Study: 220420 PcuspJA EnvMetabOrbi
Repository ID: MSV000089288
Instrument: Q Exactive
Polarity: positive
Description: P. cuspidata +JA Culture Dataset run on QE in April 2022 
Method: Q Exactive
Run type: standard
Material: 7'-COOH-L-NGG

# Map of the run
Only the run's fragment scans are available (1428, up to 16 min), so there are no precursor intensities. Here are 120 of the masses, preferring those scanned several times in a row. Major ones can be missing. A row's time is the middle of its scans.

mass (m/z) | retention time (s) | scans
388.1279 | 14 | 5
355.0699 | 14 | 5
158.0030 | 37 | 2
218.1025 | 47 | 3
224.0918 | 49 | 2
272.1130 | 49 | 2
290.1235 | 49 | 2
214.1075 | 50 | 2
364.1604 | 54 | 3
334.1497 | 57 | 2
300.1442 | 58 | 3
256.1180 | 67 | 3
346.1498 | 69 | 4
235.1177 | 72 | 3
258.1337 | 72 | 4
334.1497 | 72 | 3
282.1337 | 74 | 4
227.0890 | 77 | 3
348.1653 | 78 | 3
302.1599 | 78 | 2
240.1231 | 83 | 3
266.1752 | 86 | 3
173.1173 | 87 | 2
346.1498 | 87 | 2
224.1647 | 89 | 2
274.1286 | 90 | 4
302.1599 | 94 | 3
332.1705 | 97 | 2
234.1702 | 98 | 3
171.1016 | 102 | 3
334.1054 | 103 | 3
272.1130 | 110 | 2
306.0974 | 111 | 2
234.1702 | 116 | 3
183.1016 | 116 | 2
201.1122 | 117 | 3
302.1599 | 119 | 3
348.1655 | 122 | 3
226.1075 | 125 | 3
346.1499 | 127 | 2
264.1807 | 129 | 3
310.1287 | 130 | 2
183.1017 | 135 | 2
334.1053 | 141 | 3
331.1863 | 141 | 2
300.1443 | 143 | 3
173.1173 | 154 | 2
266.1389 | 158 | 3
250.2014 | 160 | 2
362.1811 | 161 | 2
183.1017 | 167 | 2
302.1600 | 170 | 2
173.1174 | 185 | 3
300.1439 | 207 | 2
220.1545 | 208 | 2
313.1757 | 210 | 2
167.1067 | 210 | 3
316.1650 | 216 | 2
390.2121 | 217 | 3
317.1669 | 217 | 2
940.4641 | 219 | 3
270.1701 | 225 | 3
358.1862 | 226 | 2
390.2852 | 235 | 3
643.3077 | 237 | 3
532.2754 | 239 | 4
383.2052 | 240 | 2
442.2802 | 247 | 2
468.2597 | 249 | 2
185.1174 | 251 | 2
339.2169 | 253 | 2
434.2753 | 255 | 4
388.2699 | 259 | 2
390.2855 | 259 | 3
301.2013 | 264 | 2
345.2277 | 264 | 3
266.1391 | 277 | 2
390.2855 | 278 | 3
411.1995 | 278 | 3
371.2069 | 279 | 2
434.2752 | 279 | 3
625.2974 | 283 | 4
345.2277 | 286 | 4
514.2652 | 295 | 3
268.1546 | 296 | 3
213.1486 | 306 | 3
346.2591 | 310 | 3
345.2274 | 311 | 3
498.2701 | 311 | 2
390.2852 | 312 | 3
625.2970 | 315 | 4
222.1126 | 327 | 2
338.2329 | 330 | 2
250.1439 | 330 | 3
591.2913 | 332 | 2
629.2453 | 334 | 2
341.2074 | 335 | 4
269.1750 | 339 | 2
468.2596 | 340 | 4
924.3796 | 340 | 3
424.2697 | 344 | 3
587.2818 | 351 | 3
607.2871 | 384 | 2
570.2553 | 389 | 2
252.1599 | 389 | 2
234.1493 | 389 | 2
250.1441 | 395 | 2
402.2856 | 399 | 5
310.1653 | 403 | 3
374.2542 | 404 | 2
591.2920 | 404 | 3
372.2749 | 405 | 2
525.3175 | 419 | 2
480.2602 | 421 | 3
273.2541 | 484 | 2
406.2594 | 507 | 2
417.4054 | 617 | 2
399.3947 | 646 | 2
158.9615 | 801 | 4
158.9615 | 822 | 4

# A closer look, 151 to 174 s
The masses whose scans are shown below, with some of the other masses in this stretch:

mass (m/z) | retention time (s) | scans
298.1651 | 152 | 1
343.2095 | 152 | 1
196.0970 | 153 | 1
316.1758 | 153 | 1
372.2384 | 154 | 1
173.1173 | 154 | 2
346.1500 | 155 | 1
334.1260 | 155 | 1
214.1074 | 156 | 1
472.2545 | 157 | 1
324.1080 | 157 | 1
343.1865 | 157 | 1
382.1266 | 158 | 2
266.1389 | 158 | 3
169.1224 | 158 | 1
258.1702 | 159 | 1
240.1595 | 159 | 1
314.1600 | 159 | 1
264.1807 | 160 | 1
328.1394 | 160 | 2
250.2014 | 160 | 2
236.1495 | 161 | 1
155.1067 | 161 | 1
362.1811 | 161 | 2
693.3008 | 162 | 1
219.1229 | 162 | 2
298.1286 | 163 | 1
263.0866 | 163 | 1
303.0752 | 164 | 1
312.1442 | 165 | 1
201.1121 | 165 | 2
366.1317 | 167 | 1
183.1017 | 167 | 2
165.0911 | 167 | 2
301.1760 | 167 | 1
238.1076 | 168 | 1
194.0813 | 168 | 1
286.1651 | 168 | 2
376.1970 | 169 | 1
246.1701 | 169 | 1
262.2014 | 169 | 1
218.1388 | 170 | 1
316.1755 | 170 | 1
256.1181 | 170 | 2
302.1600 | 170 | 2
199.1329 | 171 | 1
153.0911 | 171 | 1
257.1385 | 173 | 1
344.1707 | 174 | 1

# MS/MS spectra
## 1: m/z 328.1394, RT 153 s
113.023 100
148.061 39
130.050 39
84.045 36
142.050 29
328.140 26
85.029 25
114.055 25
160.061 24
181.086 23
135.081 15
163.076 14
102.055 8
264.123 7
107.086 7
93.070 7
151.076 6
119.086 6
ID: C15H22NO7+; most likely C15H21NO7 as [M+H]+. No structure assigned. Likely class: Carboxylic acids and derivatives.

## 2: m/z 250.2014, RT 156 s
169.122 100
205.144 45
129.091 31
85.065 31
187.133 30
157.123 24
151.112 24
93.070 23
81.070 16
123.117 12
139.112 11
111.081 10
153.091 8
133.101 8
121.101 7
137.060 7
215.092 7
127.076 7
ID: Mass differences fit C2H7N to 205.144. C12H28NO4+; most likely C12H24O4 as [M+NH4]+. No structure assigned.

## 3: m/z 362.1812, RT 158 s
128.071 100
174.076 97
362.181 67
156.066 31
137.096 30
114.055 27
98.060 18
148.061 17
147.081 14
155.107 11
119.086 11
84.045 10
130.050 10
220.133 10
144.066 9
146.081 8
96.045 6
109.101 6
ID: The ion is C16H28NO8+. Likely class: Carboxylic acids and derivatives.

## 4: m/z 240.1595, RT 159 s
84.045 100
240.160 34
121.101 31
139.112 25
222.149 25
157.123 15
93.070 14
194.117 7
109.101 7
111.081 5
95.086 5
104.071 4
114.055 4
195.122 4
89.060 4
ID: The ion is C13H22NO3+.

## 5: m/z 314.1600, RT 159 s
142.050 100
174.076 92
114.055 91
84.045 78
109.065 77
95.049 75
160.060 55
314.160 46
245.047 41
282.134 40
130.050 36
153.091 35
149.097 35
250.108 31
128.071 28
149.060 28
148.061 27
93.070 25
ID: The ion is C15H24NO6+.

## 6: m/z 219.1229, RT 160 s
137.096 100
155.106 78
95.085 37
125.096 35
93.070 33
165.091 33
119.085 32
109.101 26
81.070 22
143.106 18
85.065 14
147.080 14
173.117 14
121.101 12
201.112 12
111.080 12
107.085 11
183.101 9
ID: The ion is C10H19O5+.

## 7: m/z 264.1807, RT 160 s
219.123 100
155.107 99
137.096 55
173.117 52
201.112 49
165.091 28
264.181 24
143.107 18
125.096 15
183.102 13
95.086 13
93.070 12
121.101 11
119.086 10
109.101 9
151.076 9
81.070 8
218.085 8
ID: Mass differences fit C2H7N to 219.123, C3H9NO2 to 173.117. C12H26NO5+; most likely C12H22O5 as [M+NH4]+. No structure assigned.

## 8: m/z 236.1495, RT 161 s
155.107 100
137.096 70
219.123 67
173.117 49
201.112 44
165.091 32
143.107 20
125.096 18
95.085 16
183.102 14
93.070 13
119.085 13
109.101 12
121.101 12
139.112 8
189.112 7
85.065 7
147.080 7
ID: The ion is C10H22NO5+.

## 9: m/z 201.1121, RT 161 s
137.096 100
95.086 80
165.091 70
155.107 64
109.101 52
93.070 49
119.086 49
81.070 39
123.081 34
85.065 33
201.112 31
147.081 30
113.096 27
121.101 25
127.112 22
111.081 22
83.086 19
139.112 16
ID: The ion is C10H17O4+.

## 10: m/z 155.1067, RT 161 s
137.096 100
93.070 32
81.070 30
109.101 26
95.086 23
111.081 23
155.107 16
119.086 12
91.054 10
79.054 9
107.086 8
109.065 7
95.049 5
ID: The ion is C9H15O2+.

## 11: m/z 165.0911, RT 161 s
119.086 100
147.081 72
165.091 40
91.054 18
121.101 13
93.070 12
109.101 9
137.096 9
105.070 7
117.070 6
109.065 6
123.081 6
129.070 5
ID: The ion is C10H13O2+.

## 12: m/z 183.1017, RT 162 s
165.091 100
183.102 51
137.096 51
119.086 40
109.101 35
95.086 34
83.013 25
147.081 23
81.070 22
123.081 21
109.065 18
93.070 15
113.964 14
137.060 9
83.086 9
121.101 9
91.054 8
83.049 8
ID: The ion is C10H15O3+.

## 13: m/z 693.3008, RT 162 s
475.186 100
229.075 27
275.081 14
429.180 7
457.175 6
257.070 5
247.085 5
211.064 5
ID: Level 4: C23H48F3N4O16+.

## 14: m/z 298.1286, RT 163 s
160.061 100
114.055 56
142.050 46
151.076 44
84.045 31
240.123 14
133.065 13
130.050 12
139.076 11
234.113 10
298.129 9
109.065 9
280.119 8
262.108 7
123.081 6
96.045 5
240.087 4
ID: The ion is C14H20NO6+. Likely class: Carboxylic acids and derivatives.

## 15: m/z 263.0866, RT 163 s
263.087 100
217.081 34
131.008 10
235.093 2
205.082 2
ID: Mass differences fit CH2O2 to 217.081. Candidate ion formulas, none certain: C11H20O3PS+ 0.31.

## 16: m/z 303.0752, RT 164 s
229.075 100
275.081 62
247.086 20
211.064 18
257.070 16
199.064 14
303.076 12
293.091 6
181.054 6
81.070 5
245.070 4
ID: Mass differences fit CO to 275.081, CH2O2 to 257.070, C2H2O3 to 229.075.

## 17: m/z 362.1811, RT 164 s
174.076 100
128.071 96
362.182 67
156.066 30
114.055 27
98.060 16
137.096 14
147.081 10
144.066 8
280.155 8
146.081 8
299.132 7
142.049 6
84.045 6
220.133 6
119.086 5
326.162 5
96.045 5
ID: The ion is C16H28NO8+. Likely class: Carboxylic acids and derivatives.

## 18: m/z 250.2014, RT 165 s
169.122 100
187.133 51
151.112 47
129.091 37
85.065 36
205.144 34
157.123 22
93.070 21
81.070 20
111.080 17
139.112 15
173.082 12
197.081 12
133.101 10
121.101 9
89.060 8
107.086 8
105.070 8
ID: Mass differences fit C2H7N to 205.144. C12H28NO4+; most likely C12H24O4 as [M+NH4]+. No structure assigned.

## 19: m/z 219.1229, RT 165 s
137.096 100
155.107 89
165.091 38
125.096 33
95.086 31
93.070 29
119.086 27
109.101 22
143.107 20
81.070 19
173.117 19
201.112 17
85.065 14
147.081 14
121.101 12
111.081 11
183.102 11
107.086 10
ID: C10H19O5+; most likely C10H18O5 as [M+H]+. No structure assigned.

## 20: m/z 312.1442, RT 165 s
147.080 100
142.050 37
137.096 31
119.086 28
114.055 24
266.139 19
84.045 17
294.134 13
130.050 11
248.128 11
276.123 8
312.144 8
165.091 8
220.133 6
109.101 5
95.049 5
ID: The ion is C15H22NO6+.

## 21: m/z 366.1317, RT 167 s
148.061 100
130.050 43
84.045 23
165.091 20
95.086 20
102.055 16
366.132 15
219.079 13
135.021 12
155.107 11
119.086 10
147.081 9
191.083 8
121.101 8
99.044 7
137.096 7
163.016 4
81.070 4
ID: The ion is C16H25KNO6+. This ion alone may not settle the call.

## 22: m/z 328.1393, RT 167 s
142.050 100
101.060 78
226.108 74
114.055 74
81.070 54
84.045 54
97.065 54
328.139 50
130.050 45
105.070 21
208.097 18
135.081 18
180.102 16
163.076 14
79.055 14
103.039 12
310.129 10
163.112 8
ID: C15H22NO7+; most likely C15H21NO7 as [M+H]+. No structure assigned.

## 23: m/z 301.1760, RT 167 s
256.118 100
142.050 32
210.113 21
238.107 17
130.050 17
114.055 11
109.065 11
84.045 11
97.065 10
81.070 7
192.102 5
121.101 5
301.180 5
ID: The ion is C14H25N2O5+. This ion alone may not settle the call.

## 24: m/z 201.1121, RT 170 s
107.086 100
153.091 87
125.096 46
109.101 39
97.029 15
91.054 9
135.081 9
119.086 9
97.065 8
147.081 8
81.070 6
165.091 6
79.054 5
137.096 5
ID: C10H17O4+; most likely C10H16O4 as [M+H]+. No structure assigned.
Candidates for C10H16O4 [M+H]+, with the chance of each:
- Alyxialactone, CC1C(O)CC2C(CO)C(=O)OCC12, p=20%
- something else, p=80%

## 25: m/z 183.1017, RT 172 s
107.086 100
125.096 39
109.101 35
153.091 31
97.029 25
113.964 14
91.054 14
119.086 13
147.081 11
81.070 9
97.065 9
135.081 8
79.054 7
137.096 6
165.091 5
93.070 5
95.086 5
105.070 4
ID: Elutes with scan 24, and the two masses fit one molecule, C10H16O4, as [M+H]+ there and [M+H-H2O]+ here. So this ion is probably C10H15O3+.

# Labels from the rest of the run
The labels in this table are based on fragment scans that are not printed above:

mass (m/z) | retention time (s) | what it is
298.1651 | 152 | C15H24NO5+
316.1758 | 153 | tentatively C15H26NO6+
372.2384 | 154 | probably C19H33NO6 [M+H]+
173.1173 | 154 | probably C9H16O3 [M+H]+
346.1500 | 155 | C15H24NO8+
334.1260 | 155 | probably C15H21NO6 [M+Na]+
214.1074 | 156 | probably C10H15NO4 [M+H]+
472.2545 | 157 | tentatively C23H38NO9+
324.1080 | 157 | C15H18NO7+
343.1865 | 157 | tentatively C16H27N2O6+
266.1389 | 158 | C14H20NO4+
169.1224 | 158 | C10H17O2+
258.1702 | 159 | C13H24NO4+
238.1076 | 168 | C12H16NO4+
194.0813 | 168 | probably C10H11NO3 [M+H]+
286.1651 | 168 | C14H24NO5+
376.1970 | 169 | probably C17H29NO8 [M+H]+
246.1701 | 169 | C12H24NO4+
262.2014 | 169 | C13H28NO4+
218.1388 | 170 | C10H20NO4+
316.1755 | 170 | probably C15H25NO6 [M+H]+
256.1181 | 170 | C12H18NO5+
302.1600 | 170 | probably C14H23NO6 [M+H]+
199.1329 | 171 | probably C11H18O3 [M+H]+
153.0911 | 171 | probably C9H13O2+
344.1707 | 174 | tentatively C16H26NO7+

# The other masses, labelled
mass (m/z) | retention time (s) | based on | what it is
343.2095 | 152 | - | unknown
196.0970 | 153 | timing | probably [M+H-H2O]+ of the molecule that gives 214.1074 (C10H15NO4)
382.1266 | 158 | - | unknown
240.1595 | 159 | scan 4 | C13H22NO3+
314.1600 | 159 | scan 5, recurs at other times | C15H24NO6+ (perhaps background, or a peak's tail)
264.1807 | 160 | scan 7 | probably C12H22O5 [M+NH4]+
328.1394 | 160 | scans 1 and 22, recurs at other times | probably C15H21NO7 [M+H]+ (perhaps background, or a peak's tail)
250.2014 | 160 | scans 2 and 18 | probably C12H24O4 [M+NH4]+
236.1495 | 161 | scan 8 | C10H22NO5+
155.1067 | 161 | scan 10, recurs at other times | C9H15O2+ (perhaps background, or a peak's tail)
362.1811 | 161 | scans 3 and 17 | C16H28NO8+
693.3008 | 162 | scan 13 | C23H48F3N4O16+
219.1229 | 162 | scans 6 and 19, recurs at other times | probably C10H18O5 [M+H]+ (perhaps background, or a peak's tail)
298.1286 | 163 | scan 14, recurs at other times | C14H20NO6+ (perhaps background, or a peak's tail)
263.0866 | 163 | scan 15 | unknown
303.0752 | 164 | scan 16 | unknown
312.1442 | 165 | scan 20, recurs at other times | C15H22NO6+ (perhaps background, or a peak's tail)
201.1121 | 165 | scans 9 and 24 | probably C10H16O4 [M+H]+
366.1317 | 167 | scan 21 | probably C16H25KNO6+
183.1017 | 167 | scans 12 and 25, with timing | probably [M+H-H2O]+ of the molecule that gives 201.1121 (C10H16O4)
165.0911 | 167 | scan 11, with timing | probably [M+H-2H2O]+ of the molecule that gives 201.1121 (C10H16O4)
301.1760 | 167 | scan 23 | probably C14H25N2O5+
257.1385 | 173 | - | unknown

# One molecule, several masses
- At 156 s, 2 masses probably come from one molecule, C10H15NO4: 214.1074 [M+H]+ and 196.0970 [M+H-H2O]+.
- At 165 s, 3 masses probably come from one molecule, C10H16O4: 201.1121 [M+H]+, 183.1017 [M+H-H2O]+ and 165.0911 [M+H-2H2O]+.